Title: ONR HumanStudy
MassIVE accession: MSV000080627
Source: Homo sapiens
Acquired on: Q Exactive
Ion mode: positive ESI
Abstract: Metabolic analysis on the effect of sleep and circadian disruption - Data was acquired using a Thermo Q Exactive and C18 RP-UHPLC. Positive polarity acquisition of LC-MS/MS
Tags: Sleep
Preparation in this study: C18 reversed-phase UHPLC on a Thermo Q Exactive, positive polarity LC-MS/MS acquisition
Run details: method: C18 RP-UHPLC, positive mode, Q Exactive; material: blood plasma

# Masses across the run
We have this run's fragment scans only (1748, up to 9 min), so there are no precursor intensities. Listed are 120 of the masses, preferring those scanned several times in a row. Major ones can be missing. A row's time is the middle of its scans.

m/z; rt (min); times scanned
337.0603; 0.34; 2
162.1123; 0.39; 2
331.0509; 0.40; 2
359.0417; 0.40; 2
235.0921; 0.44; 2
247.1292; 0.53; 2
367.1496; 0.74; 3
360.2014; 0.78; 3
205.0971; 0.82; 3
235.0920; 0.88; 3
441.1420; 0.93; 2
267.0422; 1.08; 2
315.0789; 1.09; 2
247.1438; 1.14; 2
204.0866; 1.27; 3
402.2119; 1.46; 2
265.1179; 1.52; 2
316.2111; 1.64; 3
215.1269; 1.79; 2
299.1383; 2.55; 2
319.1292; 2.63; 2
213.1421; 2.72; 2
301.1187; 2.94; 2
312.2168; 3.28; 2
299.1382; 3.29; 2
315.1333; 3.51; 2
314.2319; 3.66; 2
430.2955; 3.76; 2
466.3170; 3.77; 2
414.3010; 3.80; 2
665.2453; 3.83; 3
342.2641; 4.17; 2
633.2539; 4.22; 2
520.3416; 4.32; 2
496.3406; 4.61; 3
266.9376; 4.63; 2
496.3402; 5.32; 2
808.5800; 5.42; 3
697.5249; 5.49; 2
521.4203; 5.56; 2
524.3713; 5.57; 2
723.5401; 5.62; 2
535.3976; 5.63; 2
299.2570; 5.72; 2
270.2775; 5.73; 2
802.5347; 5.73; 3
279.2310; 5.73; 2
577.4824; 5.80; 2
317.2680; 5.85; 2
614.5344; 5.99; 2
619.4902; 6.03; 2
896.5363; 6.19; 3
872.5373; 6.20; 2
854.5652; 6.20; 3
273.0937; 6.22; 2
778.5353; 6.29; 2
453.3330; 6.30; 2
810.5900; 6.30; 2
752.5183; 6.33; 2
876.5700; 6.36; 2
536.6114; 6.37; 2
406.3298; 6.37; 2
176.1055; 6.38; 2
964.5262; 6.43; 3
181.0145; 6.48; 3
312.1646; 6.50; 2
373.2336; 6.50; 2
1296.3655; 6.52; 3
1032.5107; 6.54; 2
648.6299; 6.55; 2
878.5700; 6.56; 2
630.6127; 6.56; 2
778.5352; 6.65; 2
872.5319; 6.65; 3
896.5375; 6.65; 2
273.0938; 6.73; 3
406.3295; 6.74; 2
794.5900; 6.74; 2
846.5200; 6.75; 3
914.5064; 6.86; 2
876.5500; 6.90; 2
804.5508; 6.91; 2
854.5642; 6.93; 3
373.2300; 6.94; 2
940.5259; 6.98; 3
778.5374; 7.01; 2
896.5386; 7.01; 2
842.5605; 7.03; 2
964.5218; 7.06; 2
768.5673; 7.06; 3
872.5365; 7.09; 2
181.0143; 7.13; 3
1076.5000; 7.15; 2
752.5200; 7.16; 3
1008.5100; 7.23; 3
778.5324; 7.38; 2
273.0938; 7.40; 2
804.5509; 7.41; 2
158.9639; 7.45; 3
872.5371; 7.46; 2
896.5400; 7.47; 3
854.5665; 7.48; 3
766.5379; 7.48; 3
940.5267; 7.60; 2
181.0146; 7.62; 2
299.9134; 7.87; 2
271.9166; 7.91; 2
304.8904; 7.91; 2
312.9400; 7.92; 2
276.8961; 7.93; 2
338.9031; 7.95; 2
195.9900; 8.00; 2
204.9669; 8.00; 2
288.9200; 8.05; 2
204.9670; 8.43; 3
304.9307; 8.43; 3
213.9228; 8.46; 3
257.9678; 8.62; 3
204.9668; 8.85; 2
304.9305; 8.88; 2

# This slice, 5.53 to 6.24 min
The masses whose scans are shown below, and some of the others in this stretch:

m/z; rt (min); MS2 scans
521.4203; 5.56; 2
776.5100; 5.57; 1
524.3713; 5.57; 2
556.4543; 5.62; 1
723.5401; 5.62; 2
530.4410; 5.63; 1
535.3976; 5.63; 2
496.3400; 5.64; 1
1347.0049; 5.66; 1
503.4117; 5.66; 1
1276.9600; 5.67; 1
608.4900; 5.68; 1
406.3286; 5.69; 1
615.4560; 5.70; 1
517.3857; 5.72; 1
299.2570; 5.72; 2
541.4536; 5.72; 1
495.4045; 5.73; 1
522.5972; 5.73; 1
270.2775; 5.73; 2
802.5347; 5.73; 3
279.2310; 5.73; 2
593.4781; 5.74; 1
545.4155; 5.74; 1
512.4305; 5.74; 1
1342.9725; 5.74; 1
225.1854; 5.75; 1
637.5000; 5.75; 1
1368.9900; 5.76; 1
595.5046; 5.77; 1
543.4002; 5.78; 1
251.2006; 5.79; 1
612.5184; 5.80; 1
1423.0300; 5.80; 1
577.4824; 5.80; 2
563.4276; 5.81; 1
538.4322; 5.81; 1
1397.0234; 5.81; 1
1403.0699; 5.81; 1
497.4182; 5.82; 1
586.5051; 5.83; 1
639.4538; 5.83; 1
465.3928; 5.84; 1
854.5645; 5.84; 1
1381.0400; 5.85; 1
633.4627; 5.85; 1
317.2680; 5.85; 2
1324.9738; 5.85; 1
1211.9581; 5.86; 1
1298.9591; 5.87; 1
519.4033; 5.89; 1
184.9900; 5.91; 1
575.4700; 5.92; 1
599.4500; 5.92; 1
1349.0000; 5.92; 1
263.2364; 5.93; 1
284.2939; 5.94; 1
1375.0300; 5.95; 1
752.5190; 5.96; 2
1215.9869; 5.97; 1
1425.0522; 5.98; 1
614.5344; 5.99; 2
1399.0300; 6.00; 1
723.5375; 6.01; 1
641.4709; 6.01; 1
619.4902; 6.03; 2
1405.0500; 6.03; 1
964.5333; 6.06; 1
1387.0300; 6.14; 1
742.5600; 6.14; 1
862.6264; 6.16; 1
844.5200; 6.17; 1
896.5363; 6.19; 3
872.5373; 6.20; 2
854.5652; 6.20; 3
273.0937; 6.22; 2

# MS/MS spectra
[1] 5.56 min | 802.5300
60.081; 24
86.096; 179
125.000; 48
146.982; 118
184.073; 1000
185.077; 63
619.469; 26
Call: Best ion formula, uncertain: C44H78NNaO8P+. Class: Glycerophospholipids.
Peak assignments: 86.096: C5H12N+; 146.982: C2H5NaO4P+

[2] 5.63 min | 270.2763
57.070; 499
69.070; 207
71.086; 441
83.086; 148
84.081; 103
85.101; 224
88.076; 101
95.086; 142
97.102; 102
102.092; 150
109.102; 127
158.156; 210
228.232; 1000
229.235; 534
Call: Fragments with one fitting formula: 69.070 C5H9+, 57.070 C4H9+.

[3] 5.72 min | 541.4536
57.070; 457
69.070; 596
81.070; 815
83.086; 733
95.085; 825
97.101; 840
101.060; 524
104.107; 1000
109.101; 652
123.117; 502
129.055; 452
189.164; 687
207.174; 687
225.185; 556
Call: Fragments with one fitting formula: 123.117 C9H15+, 109.101 C8H13+, 104.107 C5H14NO+, 97.101 C7H13+, 95.085 C7H11+, 83.086 C6H11+, 81.070 C6H9+, 69.070 C5H9+, 57.070 C4H9+. Commonly read as 104.107 (choline), though other structures fit.

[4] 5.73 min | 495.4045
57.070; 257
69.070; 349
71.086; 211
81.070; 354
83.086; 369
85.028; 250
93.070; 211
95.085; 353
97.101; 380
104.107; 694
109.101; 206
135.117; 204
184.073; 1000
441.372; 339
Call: Losses from the precursor: 3 H2O to 441.372. Fragments with one fitting formula: 135.117 C10H15+, 109.101 C8H13+, 104.107 C5H14NO+, 97.101 C7H13+, 95.085 C7H11+, 93.070 C7H9+, 85.028 C4H5O2+, 83.086 C6H11+, 81.070 C6H9+, 71.086 C5H11+, 69.070 C5H9+, 57.070 C4H9+. Commonly read as 104.107 (choline), though other structures fit.

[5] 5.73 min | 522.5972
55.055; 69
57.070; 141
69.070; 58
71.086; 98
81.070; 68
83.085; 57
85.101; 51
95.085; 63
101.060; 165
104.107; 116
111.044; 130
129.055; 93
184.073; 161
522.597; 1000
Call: Fragments with one fitting formula: 104.107 C5H14NO+, 95.085 C7H11+, 85.101 C6H13+, 83.085 C6H11+, 81.070 C6H9+, 71.086 C5H11+, 69.070 C5H9+, 57.070 C4H9+, 55.055 C4H7+. Commonly read as 104.107 (choline), though other structures fit.

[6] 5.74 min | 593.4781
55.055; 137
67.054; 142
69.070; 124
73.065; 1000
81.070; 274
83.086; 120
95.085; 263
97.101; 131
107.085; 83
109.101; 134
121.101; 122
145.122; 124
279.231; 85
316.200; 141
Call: Best ion formula, uncertain: C36H65O6+. A better scan would help confirm this.
Peak assignments: 55.055: C4H7+; 67.054: C5H7+; 69.070: C5H9+; 73.065: C4H9O+; 81.070: C6H9+; 83.086: C6H11+; 95.085: C7H11+; 97.101: C7H13+; 107.085: C8H11+; 109.101: C8H13+; 121.101: C9H13+; 145.122: C8H17O2+; 279.231: C18H31O2+

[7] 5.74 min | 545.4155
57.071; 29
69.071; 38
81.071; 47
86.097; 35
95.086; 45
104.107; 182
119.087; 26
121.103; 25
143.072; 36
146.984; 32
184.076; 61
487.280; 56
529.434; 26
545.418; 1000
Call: Fragments with one fitting formula: 104.107 C5H14NO+, 95.086 C7H11+, 86.097 C5H12N+, 81.071 C6H9+, 69.071 C5H9+, 57.071 C4H9+. Commonly read as 104.107 (choline), though other structures fit.

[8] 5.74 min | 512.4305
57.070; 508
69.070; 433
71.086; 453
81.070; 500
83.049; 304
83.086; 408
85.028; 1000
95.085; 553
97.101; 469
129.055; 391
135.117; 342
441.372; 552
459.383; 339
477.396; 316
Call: Losses from the precursor: H2O + NH3 to 477.396. Fragments with one fitting formula: 135.117 C10H15+, 97.101 C7H13+, 95.085 C7H11+, 85.028 C4H5O2+, 83.086 C6H11+, 81.070 C6H9+, 71.086 C5H11+, 69.070 C5H9+, 57.070 C4H9+.

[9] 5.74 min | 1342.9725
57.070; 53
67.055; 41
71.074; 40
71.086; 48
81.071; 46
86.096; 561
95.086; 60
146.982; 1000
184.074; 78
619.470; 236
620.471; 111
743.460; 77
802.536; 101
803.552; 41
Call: Fragments with one fitting formula: 95.086 C7H11+, 86.096 C5H12N+, 57.070 C4H9+.

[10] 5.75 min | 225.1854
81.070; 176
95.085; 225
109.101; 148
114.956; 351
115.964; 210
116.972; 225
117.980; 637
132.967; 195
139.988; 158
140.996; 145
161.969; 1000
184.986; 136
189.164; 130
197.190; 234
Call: The ion is C14H25O2+. A better scan would help confirm this. Much of the strong signal is not assigned to this ion.

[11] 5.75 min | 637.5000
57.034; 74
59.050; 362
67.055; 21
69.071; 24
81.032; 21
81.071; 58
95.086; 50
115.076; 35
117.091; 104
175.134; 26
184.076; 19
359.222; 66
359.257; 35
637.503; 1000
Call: Fragments with one fitting formula: 95.086 C7H11+, 81.071 C6H9+, 69.071 C5H9+, 67.055 C5H7+, 59.050 C3H7O+, 57.034 C3H5O+.

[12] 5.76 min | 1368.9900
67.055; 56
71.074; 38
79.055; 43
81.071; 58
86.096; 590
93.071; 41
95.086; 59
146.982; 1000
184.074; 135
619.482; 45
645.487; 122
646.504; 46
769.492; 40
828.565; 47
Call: Fragments with one fitting formula: 95.086 C7H11+, 86.096 C5H12N+, 81.071 C6H9+, 67.055 C5H7+.

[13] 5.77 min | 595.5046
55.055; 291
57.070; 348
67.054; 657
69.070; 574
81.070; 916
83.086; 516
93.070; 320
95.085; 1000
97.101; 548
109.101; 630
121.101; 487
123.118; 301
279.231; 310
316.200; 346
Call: Tentative formulas, best first: C35H67N2O5+ 0.63; C40H67O3+ 0.34. If right, neutral C35H66N2O5, [M+H]+. If C35H67N2O5+: peaks explained: 279.231 C18H31O2+, 121.101 C9H13+, 109.101 C8H13+, 97.101 C7H13+, 95.085 C7H11+, 93.070 C7H9+, 83.086 C6H11+, 81.070 C6H9+, 69.070 C5H9+, 67.054 C5H7+, 57.070 C4H9+, 55.055 C4H7+.

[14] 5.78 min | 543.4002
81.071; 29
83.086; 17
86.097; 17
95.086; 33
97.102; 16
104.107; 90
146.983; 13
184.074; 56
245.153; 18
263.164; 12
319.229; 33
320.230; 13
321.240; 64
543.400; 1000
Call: Fragments with one fitting formula: 104.107 C5H14NO+, 97.102 C7H13+, 95.086 C7H11+, 86.097 C5H12N+, 83.086 C6H11+, 81.071 C6H9+. Commonly read as 104.107 (choline), though other structures fit.

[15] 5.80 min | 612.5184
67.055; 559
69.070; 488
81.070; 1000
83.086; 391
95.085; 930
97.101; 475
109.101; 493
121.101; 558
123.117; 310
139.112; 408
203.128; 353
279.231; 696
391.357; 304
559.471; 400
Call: Likely the lipid FA 36:3;O4 (C36H66O6, [M+NH4]+).
Peak assignments: 67.055: C5H7+; 69.070: C5H9+; 81.070: C6H9+; 83.086: C6H11+; 95.085: C7H11+; 97.101: C7H13+; 109.101: C8H13+; 121.101: C9H13+; 123.117: C9H15+; 139.112: C9H15O+; 203.128: C10H19O4+; 279.231: C18H31O2+; 391.357: C26H47O2+; 559.471: C36H63O4+ loss of 2 H2O + NH3

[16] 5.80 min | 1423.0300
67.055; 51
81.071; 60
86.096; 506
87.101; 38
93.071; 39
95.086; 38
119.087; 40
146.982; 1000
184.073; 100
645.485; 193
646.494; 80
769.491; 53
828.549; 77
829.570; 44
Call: Fragments with one fitting formula: 86.096 C5H12N+, 81.071 C6H9+, 67.055 C5H7+.

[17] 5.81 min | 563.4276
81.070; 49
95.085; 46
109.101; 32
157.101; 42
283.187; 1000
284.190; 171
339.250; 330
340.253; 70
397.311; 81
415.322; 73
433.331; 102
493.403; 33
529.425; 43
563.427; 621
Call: Best ion formula, uncertain: C32H60NaO6+. This ion alone may not settle the call.
Peak assignments: 81.070: C6H9+; 95.085: C7H11+; 157.101: C12H13+; 283.187: C14H28NaO4+; 339.250: C18H36NaO4+; 433.331: C25H46NaO4+; 563.427: C32H60NaO6+ precursor

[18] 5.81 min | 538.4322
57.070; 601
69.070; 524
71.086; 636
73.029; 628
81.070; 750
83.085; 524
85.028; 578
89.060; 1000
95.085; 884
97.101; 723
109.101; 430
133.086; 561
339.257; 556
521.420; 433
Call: Best ion formula, uncertain: C28H60NO8+. A better scan would help confirm this.
Peak assignments: 57.070: C4H9+; 69.070: C5H9+; 71.086: C5H11+; 73.029: C3H5O2+; 81.070: C6H9+; 83.085: C6H11+; 85.028: C4H5O2+; 95.085: C7H11+; 97.101: C7H13+; 109.101: C8H13+

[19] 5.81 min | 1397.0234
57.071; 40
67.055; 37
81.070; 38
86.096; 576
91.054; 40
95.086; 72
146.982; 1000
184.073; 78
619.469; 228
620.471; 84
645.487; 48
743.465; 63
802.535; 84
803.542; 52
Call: Fragments with one fitting formula: 95.086 C7H11+, 86.096 C5H12N+.

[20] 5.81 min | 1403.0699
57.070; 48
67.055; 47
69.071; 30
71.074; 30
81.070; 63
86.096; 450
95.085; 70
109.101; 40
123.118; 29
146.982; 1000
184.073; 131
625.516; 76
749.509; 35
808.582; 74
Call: Fragments with one fitting formula: 95.085 C7H11+, 86.096 C5H12N+, 81.070 C6H9+.

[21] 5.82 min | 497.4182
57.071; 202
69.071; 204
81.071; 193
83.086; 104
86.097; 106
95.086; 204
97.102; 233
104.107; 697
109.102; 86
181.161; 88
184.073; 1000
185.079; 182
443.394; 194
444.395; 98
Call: Fragments with one fitting formula: 109.102 C8H13+, 104.107 C5H14NO+, 95.086 C7H11+, 86.097 C5H12N+, 83.086 C6H11+, 81.071 C6H9+, 69.071 C5H9+, 57.071 C4H9+. Commonly read as 104.107 (choline), though other structures fit.

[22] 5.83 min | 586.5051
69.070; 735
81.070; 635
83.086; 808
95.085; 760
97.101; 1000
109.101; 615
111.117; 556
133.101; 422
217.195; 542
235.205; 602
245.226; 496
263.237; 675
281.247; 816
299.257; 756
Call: Best ion formula, uncertain: C34H68NO6+.
Peak assignments: 69.070: C5H9+; 81.070: C6H9+; 83.086: C6H11+; 95.085: C7H11+; 97.101: C7H13+; 109.101: C8H13+; 111.117: C8H15+; 133.101: C10H13+; 217.195: C16H25+; 235.205: C16H27O+; 245.226: C18H29+; 263.237: C18H31O+; 281.247: C18H33O2+; 299.257: C18H35O3+

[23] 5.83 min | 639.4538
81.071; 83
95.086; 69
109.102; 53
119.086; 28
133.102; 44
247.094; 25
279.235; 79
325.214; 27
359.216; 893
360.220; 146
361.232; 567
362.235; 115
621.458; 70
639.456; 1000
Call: Elutes with scan 15, and together they fit one molecule, C36H66O6, as [M+NH4]+ there and [M+2Na-H]+ here. Going by this scan only: Fragments with one fitting formula: 109.102 C8H13+, 95.086 C7H11+, 81.071 C6H9+.

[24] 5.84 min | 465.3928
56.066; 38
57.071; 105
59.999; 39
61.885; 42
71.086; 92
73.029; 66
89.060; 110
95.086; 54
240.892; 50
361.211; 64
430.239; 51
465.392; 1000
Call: C27H54NaO4+; most likely C27H54O4 as [M+Na]+. No structure assigned. This ion alone may not settle the call.
Peak assignments: 57.071: C4H9+; 71.086: C5H11+; 73.029: C3H5O2+; 95.086: C7H11+; 465.392: C27H54NaO4+ precursor

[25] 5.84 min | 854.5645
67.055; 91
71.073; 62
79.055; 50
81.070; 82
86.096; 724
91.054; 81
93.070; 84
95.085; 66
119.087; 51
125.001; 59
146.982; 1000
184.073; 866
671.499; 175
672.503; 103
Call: Likely the lipid PC 40:7 (C48H82NO8P, [M+Na]+). This ion alone may not settle the call.
Peak assignments: 67.055: C5H7+; 79.055: C6H7+; 81.070: C6H9+; 86.096: C5H12N+; 91.054: C7H7+; 93.070: C7H9+; 95.085: C7H11+; 146.982: C2H5NaO4P+

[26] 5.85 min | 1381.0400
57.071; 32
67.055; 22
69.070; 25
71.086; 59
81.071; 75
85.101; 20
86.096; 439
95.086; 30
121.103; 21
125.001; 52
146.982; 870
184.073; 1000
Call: Fragments with one fitting formula: 86.096 C5H12N+, 81.071 C6H9+, 71.086 C5H11+.

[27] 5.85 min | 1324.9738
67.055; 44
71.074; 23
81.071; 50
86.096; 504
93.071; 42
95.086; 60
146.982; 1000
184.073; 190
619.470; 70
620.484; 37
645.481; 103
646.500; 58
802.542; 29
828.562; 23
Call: Fragments with one fitting formula: 95.086 C7H11+, 86.096 C5H12N+, 81.071 C6H9+.

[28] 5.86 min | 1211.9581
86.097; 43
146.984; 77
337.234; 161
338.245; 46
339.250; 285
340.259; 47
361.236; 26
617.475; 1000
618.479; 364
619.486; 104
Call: Elutes with scan 15, and together they fit one molecule, C36H66O6, as [M+NH4]+ there and [2M+Na]+ here. So this ion is probably C72H132NaO12+.

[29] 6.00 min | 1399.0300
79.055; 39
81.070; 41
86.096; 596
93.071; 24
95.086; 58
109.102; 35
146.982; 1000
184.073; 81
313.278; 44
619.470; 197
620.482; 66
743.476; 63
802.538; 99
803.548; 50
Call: Fragments with one fitting formula: 95.086 C7H11+, 86.096 C5H12N+.

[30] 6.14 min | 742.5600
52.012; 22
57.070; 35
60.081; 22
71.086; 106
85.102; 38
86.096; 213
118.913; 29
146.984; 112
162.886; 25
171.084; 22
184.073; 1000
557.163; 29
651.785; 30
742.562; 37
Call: Fragments with one fitting formula: 86.096 C5H12N+, 71.086 C5H11+.

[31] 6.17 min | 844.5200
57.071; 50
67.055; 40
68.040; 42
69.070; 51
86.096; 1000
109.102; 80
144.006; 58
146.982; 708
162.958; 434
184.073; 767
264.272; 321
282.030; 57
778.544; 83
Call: Fragments with one fitting formula: 86.096 C5H12N+, 69.070 C5H9+, 57.071 C4H9+.

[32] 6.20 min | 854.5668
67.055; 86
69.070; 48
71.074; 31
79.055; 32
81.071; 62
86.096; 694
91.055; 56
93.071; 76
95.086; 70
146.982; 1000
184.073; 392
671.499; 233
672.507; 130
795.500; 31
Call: C48H82NNaO8P+; most likely C48H82NO8P as [M+Na]+. No structure assigned. Class: Glycerophospholipids.
Peak assignments: 67.055: C5H7+; 69.070: C5H9+; 81.071: C6H9+; 86.096: C5H12N+; 91.055: C7H7+; 93.071: C7H9+; 95.086: C7H11+; 146.982: C2H5NaO4P+

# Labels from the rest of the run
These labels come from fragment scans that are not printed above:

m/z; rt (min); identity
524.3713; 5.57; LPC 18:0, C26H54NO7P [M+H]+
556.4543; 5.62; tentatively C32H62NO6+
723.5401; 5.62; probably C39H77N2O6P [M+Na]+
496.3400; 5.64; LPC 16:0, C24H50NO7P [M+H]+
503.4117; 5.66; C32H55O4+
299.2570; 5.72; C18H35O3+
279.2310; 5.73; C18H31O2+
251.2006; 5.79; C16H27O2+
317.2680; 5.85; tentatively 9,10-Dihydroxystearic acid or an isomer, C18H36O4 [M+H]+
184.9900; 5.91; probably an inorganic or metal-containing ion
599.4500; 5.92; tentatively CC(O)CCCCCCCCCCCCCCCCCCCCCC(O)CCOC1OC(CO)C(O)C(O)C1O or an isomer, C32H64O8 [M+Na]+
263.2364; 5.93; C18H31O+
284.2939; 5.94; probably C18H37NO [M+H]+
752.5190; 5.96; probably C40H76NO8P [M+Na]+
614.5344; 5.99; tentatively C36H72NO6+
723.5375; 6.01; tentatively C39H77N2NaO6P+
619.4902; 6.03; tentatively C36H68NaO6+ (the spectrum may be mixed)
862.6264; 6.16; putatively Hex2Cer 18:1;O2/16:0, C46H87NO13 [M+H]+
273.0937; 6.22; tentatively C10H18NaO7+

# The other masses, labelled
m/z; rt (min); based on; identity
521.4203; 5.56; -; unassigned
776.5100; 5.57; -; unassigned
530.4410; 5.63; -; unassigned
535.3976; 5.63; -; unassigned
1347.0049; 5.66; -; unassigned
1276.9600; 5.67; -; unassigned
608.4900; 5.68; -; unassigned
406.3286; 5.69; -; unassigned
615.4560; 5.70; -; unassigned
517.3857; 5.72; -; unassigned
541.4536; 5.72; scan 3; unassigned
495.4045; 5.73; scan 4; unassigned
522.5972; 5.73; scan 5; unassigned
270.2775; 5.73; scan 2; unassigned
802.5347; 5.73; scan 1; tentatively C44H78NNaO8P+
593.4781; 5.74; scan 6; tentatively C36H65O6+
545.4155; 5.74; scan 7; unassigned
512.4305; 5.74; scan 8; unassigned
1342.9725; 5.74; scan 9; unassigned
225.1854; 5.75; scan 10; probably C14H25O2+ (the spectrum may be mixed)
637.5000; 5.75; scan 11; unassigned
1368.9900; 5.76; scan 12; unassigned
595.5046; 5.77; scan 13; unassigned
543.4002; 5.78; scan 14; unassigned
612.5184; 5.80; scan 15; likely FA 36:3;O4, C36H66O6 [M+NH4]+
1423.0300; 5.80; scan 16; unassigned
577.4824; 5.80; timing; probably [M+H-H2O]+ of the molecule that gives 612.5184 (likely FA 36:3;O4)
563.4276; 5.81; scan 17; tentatively C32H60NaO6+
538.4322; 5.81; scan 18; tentatively C28H60NO8+
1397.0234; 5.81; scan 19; unassigned
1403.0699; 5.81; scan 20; unassigned
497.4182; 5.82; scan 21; unassigned
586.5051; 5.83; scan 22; tentatively C34H68NO6+
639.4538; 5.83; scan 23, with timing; probably [M+2Na-H]+ of the molecule that gives 612.5184 (likely FA 36:3;O4)
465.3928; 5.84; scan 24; probably C27H54O4 [M+Na]+
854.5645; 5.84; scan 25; likely PC 40:7, C48H82NO8P [M+Na]+
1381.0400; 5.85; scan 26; unassigned
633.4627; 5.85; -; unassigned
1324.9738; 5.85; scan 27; unassigned
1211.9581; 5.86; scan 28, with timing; probably [2M+Na]+ of the molecule that gives 612.5184 (likely FA 36:3;O4)
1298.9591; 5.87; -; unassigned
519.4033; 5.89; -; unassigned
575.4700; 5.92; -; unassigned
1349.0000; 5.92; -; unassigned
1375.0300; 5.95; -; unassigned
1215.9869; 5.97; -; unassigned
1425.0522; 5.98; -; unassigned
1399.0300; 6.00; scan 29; unassigned
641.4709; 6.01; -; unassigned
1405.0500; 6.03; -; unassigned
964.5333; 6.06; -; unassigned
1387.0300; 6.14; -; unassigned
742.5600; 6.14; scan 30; unassigned
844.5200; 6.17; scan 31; unassigned
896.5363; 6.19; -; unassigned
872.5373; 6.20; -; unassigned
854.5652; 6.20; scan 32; probably C48H82NO8P [M+Na]+

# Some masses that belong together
- At 5.80 min, 4 masses probably come from one molecule, likely FA 36:3;O4 (C36H66O6): 612.5184 [M+NH4]+, 577.4824 [M+H-H2O]+, 639.4538 [M+2Na-H]+ and 1211.9581 [2M+Na]+.